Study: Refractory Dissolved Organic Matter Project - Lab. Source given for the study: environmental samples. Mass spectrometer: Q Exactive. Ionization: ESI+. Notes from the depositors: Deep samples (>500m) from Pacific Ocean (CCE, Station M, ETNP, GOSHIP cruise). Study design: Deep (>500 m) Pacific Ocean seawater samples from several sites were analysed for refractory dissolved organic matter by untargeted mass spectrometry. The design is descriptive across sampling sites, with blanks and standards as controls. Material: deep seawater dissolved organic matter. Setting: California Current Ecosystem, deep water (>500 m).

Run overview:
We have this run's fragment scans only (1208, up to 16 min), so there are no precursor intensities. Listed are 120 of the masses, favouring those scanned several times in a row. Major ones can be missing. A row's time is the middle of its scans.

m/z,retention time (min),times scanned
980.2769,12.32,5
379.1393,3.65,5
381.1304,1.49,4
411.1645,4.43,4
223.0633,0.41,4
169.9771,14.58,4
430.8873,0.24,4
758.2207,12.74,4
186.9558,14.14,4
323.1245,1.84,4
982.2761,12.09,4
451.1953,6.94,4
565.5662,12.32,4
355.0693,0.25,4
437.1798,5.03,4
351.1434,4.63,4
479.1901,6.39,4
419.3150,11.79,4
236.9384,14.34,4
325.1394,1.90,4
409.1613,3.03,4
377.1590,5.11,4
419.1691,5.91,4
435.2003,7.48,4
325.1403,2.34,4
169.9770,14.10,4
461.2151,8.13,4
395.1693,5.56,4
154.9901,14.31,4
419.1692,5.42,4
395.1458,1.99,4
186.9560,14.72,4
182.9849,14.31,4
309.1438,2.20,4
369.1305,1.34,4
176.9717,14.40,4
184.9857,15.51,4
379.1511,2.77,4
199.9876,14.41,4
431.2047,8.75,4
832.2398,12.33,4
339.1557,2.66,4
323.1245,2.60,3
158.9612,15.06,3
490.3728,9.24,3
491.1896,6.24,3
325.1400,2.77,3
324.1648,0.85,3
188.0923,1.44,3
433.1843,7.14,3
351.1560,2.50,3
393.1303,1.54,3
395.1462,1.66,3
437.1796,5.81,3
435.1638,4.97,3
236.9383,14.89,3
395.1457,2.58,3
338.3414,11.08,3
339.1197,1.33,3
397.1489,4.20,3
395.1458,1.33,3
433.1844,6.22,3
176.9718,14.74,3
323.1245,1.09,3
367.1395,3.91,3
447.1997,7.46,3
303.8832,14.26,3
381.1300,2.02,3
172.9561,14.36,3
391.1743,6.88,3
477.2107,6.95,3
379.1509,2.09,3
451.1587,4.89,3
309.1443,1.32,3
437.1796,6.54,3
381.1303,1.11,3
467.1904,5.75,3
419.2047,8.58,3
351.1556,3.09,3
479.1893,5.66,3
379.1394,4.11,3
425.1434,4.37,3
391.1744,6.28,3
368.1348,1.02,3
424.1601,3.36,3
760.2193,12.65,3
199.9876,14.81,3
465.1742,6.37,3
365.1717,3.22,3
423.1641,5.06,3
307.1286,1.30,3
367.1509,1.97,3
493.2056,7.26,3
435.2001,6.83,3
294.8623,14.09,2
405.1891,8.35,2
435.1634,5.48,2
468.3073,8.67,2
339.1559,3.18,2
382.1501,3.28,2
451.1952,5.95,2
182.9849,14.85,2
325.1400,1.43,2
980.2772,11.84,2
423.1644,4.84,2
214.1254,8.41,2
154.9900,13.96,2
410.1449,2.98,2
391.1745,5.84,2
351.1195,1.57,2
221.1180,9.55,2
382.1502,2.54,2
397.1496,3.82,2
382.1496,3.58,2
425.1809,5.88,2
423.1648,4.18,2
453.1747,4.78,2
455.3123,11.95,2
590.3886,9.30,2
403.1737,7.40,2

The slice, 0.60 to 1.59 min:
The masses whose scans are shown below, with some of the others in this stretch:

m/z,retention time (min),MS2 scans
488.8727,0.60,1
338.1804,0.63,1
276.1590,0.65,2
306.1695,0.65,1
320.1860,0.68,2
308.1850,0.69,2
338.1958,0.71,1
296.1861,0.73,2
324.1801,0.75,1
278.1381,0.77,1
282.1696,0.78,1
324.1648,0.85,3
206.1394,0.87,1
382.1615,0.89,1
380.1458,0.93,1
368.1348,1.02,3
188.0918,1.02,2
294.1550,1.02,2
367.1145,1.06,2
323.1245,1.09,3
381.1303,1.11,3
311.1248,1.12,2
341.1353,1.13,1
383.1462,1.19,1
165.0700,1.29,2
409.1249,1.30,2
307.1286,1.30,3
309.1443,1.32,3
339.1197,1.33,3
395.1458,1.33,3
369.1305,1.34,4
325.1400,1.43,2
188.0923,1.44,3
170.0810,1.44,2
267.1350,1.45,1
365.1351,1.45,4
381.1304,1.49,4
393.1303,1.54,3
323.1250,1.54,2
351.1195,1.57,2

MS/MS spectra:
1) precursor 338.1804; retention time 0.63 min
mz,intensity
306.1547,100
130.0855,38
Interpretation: C14H28NO8+; most likely C14H27NO8 as [M+H]+. No structure assigned. A better scan would help confirm this. (p = 0.73).
Peak assignments: 130.0855 C6H12NO2+; 306.1547 C13H24NO7+ (loss of CH4O)

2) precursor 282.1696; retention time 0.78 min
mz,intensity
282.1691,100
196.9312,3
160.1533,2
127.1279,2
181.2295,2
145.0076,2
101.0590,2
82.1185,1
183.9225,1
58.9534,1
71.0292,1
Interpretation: Ion formula probably C15H24NO4+.

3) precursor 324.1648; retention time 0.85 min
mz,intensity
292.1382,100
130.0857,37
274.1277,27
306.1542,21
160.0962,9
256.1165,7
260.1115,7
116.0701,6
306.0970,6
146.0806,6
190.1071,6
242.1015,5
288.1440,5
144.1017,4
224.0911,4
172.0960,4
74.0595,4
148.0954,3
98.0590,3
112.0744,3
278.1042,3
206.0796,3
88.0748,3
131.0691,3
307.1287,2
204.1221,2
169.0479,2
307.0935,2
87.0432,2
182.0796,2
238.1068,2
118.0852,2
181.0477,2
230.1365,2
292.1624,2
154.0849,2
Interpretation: The ion is C13H26NO8+. (p = 1.00). Class: Organooxygen compounds.
Peak assignments: 116.0701 C5H10NO2+; 130.0857 C6H12NO2+; 144.1017 C7H14NO2+; 146.0806 C6H12NO3+; 160.0962 C7H14NO3+; 190.1071 C8H16NO4+; 242.1015 C11H16NO5+; 256.1165 C12H18NO5+; 260.1115 C11H18NO6+; 274.1277 C12H20NO6+; 288.1440 C13H22NO6+ (loss of 2 H2O); 292.1382 C12H22NO7+ (loss of CH4O); 306.1542 C13H24NO7+ (loss of H2O)

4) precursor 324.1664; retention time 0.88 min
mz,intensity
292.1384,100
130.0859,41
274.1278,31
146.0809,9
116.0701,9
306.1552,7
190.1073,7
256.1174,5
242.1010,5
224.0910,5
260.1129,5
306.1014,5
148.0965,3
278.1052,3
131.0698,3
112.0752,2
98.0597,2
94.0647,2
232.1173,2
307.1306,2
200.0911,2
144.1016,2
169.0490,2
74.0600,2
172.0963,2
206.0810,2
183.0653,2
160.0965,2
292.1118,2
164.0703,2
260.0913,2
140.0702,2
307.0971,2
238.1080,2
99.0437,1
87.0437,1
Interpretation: C13H26NO8+; most likely C13H25NO8 as [M+H]+. No structure assigned. (p = 0.98).
Peak assignments: 116.0701 C5H10NO2+; 130.0859 C6H12NO2+; 146.0809 C6H12NO3+; 190.1073 C8H16NO4+; 224.0910 C11H14NO4+; 242.1010 C11H16NO5+; 256.1174 C12H18NO5+; 260.1129 C11H18NO6+; 274.1278 C12H20NO6+; 292.1384 C12H22NO7+ (loss of CH4O)

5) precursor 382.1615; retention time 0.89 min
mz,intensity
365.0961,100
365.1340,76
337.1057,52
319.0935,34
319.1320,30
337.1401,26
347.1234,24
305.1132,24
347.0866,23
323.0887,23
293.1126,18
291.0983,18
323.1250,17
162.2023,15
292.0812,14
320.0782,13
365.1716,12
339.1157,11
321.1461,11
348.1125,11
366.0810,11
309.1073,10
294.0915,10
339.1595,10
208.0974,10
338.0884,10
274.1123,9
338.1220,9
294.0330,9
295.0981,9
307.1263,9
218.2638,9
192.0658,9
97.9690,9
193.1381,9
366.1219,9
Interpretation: Mass differences fit NH3 to 365.1340, H2O + NH3 to 347.1234, CH3NO to 337.1401, C3H9NO2 to 291.0983.

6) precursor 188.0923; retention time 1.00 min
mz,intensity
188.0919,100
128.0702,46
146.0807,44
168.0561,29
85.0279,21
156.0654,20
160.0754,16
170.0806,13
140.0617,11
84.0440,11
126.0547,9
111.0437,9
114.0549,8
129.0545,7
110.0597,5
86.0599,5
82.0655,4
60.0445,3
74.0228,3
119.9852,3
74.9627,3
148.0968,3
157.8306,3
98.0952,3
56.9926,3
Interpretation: The ion is C8H14NO4+. (p = 1.00).
Peak assignments: 60.0445 C2H6NO+; 74.0228 C2H4NO2+; 82.0655 C5H8N+; 84.0440 C4H6NO+; 85.0279 C4H5O2+; 86.0599 C4H8NO+; 98.0952 C6H12N+ (loss of C2H2O4); 110.0597 C6H8NO+ (loss of C2H6O3); 111.0437 C6H7O2+ (loss of C2H7NO2); 114.0549 C5H8NO2+ (loss of C3H6O2); 126.0547 C6H8NO2+ (loss of C2H6O2); 128.0702 C6H10NO2+ (loss of C2H4O2); 129.0545 C6H9O3+ (loss of C2H5NO); 146.0807 C6H12NO3+ (loss of C2H2O); 156.0654 C7H10NO3+ (loss of CH4O); 170.0806 C8H12NO3+ (loss of H2O); 188.0919 C8H14NO4+ (precursor)

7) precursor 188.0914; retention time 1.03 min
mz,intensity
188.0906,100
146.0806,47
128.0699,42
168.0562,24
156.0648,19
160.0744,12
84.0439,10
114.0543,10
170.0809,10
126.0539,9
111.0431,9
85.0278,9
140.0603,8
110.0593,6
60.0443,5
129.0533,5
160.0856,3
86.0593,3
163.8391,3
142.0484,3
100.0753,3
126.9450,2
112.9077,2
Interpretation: The ion is C8H14NO4+. (p = 1.00).
Peak assignments: 60.0443 C2H6NO+; 84.0439 C4H6NO+; 85.0278 C4H5O2+; 86.0593 C4H8NO+; 100.0753 C5H10NO+ (loss of C3H4O3); 110.0593 C6H8NO+ (loss of C2H6O3); 111.0431 C6H7O2+ (loss of C2H7NO2); 114.0543 C5H8NO2+ (loss of C3H6O2); 126.0539 C6H8NO2+ (loss of C2H6O2); 128.0699 C6H10NO2+ (loss of C2H4O2); 129.0533 C6H9O3+ (loss of C2H5NO); 142.0484 C6H8NO3+ (loss of C2H6O); 146.0806 C6H12NO3+ (loss of C2H2O); 156.0648 C7H10NO3+ (loss of CH4O); 170.0809 C8H12NO3+ (loss of H2O); 188.0906 C8H14NO4+ (precursor)

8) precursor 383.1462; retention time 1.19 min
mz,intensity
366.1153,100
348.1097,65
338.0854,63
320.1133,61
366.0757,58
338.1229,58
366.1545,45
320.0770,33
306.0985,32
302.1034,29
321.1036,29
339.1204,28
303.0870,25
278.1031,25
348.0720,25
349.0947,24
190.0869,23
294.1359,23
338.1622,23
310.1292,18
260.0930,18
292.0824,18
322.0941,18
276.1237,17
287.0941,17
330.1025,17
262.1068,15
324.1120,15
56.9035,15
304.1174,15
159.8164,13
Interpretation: Ion formula probably C20H24NaO6+. A better scan would help confirm this. Some main peaks are unassigned, so the spectrum may be mixed.

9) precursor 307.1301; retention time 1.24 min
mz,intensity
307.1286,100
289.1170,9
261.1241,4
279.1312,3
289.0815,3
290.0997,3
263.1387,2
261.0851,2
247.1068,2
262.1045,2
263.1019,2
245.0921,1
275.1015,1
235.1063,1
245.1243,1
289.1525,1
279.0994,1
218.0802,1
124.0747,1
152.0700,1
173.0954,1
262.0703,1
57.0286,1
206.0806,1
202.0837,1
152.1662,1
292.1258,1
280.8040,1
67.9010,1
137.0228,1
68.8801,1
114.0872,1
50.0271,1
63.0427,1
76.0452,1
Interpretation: The ion is C15H19N2O5+. (p = 0.99).
Peak assignments: 124.0747 C7H10NO+; 137.0228 C7H5O3+; 152.0700 C8H10NO2+; 173.0954 C12H13O+; 206.0806 C11H12NO3+; 218.0802 C12H12NO3+ (loss of C3H7NO2); 235.1063 C12H15N2O3+ (loss of C3H4O2); 247.1068 C13H15N2O3+ (loss of C2H4O2); 261.0851 C13H13N2O4+ (loss of C2H6O); 262.0703 C13H12NO5+ (loss of C2H7N); 263.1019 C13H15N2O4+ (loss of C2H4O); 263.1387 C14H19N2O3+ (loss of CO2); 275.1015 C14H15N2O4+ (loss of CH4O); 289.1170 C15H17N2O4+ (loss of H2O); 307.1286 C15H19N2O5+ (precursor)

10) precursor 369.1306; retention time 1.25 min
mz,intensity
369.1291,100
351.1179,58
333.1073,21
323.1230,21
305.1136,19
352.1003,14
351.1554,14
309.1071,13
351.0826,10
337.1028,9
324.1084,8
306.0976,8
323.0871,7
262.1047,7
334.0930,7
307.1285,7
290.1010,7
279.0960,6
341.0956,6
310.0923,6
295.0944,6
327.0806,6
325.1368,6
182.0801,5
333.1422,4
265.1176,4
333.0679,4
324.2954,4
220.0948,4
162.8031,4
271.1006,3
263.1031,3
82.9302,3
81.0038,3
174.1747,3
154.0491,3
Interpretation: Mass differences fit CH4O to 337.1028, CH3NO to 324.1084, C2H6O to 323.0871, CH2O2 + H2O to 305.1136. Low-mass fragments fit 154.0491 C7H8NO3+.

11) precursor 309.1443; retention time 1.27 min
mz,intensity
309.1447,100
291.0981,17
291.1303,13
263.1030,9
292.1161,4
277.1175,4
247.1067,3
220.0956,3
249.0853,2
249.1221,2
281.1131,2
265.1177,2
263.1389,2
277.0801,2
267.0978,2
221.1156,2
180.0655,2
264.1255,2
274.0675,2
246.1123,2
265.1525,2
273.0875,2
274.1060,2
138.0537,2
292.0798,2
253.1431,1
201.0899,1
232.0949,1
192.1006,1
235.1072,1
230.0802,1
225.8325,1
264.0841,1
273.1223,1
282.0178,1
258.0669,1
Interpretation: The ion is C15H21N2O5+.

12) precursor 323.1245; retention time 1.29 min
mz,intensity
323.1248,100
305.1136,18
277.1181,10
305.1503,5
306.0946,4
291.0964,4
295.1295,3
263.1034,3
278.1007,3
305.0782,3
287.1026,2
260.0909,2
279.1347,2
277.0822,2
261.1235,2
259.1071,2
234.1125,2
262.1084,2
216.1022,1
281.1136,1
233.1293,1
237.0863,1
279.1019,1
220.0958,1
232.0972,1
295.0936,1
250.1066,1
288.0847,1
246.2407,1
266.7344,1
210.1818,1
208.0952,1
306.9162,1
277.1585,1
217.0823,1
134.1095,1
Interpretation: Tentative formulas, best first: C18H20NaO4+, score 0.14. Mass differences fit H2O to 305.1136, CO to 295.1295, CH2O2 to 277.1181, C2H4O2 to 263.1034.

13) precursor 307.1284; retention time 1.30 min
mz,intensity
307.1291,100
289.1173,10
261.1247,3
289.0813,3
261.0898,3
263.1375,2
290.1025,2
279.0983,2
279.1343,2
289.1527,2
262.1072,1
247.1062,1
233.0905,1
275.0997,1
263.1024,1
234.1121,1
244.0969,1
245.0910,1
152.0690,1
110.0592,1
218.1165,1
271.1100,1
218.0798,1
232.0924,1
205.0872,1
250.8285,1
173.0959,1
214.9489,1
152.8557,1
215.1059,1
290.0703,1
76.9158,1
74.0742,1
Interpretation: The ion is C15H19N2O5+.

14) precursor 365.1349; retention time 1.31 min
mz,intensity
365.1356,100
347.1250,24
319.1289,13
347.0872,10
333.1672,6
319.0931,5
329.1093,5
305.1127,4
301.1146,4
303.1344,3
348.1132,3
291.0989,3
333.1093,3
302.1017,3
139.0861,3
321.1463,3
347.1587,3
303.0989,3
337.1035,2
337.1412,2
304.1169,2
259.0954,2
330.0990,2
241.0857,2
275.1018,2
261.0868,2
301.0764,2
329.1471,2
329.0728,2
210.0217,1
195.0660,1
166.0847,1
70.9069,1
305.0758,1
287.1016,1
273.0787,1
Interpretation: Ion formula probably C20H22NaO5+. This ion alone may not settle the call. (p = 0.52).
Peak assignments: 241.0857 C15H13O3+; 259.0954 C15H15O4+; 261.0868 C16H14NaO2+; 291.0989 C17H16NaO3+ (loss of C3H6O2); 303.0989 C18H16NaO3+ (loss of C2H6O2); 303.1344 C19H20NaO2+ (loss of CH2O3); 305.1127 C18H18NaO3+ (loss of C2H4O2); 319.0931 C18H16NaO4+ (loss of C2H6O); 319.1289 C19H20NaO3+ (loss of CH2O2); 333.1093 C19H18NaO4+ (loss of CH4O); 337.1035 C18H18NaO5+ (loss of C2H4); 347.1250 C20H20NaO4+ (loss of H2O); 365.1356 C20H22NaO5+ (precursor)

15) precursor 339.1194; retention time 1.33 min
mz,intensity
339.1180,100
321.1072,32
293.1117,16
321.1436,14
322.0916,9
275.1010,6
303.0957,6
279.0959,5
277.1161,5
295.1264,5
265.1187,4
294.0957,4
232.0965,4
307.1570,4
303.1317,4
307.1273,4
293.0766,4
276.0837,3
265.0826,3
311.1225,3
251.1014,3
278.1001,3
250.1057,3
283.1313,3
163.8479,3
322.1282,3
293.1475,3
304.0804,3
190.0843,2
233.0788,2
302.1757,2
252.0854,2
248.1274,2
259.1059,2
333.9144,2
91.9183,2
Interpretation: C15H19N2O7+; most likely C15H18N2O7 as [M+H]+. No structure assigned. (p = 0.84).
Peak assignments: 232.0965 C13H14NO3+; 248.1274 C14H18NO3+ (loss of CHNO4); 250.1057 C13H16NO4+ (loss of C2H3NO3); 251.1014 C12H15N2O4+ (loss of C3H4O3); 252.0854 C12H14NO5+ (loss of C3H5NO2); 259.1059 C14H15N2O3+ (loss of CH4O4); 275.1010 C14H15N2O4+ (loss of CH2O2 + H2O); 277.1161 C14H17N2O4+ (loss of CH2O3); 279.0959 C13H15N2O5+ (loss of C2H4O2); 293.0766 C13H13N2O6+ (loss of C2H6O); 293.1117 C14H17N2O5+ (loss of CH2O2); 294.0957 C14H16NO6+ (loss of CH3NO); 303.0957 C15H15N2O5+ (loss of 2 H2O); 304.0804 C15H14NO6+ (loss of H2O + NH3); 311.1225 C14H19N2O6+ (loss of CO); 321.1072 C15H17N2O6+ (loss of H2O); 322.0916 C15H16NO7+ (loss of NH3); 339.1180 C15H19N2O7+ (precursor)

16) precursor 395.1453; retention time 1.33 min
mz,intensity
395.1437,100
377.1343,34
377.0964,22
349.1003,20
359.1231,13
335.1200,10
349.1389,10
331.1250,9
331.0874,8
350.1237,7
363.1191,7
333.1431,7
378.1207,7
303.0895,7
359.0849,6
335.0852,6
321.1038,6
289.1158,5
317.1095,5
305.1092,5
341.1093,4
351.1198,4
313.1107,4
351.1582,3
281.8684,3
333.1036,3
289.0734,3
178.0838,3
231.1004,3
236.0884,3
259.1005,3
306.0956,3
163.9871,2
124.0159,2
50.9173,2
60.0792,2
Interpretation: Likely metal adduct ion. (p = 0.67)

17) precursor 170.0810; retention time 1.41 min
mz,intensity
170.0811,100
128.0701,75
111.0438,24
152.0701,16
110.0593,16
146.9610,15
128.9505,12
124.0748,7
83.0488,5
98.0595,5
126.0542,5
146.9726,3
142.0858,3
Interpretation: The ion is C8H12NO3+. (p = 1.00).
Peak assignments: 83.0488 C5H7O+ (loss of C3H5NO2); 98.0595 C5H8NO+ (loss of C3H4O2); 110.0593 C6H8NO+ (loss of C2H4O2); 111.0438 C6H7O2+ (loss of C2H5NO); 124.0748 C7H10NO+ (loss of CH2O2); 126.0542 C6H8NO2+ (loss of C2H4O); 128.0701 C6H10NO2+ (loss of C2H2O); 142.0858 C7H12NO2+ (loss of CO); 152.0701 C8H10NO2+ (loss of H2O); 170.0811 C8H12NO3+ (precursor)

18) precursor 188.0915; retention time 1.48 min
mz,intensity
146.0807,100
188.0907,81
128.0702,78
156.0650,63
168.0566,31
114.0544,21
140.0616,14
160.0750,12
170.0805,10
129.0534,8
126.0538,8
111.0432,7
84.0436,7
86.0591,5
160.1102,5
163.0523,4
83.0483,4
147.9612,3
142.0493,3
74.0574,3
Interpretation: The ion is C8H14NO4+. (p = 1.00).
Peak assignments: 83.0483 C5H7O+; 84.0436 C4H6NO+; 86.0591 C4H8NO+; 111.0432 C6H7O2+ (loss of C2H7NO2); 114.0544 C5H8NO2+ (loss of C3H6O2); 126.0538 C6H8NO2+ (loss of C2H6O2); 128.0702 C6H10NO2+ (loss of C2H4O2); 129.0534 C6H9O3+ (loss of C2H5NO); 146.0807 C6H12NO3+ (loss of C2H2O); 156.0650 C7H10NO3+ (loss of CH4O); 170.0805 C8H12NO3+ (loss of H2O); 188.0907 C8H14NO4+ (precursor)

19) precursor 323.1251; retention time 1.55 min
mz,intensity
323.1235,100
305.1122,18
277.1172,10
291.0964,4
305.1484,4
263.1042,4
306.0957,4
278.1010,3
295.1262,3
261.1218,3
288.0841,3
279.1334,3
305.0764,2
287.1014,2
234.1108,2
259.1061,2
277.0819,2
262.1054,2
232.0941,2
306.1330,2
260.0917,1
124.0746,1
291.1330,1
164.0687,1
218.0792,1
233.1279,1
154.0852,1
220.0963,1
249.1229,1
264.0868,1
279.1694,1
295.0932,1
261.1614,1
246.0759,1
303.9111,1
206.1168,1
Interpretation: The ion is C15H19N2O6+. (p = 0.99).
Peak assignments: 124.0746 C7H10NO+; 154.0852 C8H12NO2+; 220.0963 C12H14NO3+; 233.1279 C13H17N2O2+ (loss of C2H2O4); 234.1108 C13H16NO3+ (loss of C2H3NO3); 246.0759 C13H12NO4+ (loss of C2H7NO2); 249.1229 C13H17N2O3+ (loss of C2H2O3); 259.1061 C14H15N2O3+ (loss of CH2O2 + H2O); 260.0917 C14H14NO4+ (loss of CH5NO2); 261.1218 C14H17N2O3+ (loss of CH2O3); 262.1054 C14H16NO4+ (loss of CH3NO2); 277.1172 C14H17N2O4+ (loss of CH2O2); 278.1010 C14H16NO5+ (loss of CH3NO); 279.1334 C14H19N2O4+ (loss of CO2); 287.1014 C15H15N2O4+ (loss of 2 H2O); 291.0964 C14H15N2O5+ (loss of CH4O); 305.1122 C15H17N2O5+ (loss of H2O); 306.0957 C15H16NO6+ (loss of NH3); 323.1235 C15H19N2O6+ (precursor)

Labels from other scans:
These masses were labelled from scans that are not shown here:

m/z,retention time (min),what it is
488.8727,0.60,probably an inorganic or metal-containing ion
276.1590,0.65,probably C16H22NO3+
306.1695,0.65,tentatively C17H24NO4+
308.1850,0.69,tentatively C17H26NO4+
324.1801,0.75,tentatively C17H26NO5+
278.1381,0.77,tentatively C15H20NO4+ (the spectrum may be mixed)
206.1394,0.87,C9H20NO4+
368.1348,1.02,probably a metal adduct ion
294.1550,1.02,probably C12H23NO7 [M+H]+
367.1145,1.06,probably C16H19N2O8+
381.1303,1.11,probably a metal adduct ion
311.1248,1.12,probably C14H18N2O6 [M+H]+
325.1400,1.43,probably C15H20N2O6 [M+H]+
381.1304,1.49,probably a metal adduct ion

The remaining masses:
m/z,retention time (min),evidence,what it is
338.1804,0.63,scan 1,probably C14H27NO8 [M+H]+
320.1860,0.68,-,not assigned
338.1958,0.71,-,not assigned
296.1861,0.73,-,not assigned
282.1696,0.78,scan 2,tentatively C15H24NO4+
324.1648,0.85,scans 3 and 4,probably C13H25NO8 [M+H]+
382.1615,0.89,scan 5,not assigned
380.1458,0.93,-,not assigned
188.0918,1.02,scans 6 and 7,C8H14NO4+
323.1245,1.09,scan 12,not assigned
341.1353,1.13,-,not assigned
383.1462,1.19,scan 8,tentatively C20H24NaO6+ (the spectrum may be mixed)
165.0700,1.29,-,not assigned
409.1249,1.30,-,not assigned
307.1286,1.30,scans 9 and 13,C15H19N2O5+
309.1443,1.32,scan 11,probably C15H21N2O5+
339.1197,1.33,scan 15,probably C15H18N2O7 [M+H]+
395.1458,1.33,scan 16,probably a metal adduct ion
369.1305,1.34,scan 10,not assigned
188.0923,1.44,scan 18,C8H14NO4+
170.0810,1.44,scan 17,C8H12NO3+
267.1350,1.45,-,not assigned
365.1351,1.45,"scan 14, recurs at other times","tentatively C20H22NaO5+ (perhaps background, or a peak's tail)"
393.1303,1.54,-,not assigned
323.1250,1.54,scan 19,C15H19N2O6+
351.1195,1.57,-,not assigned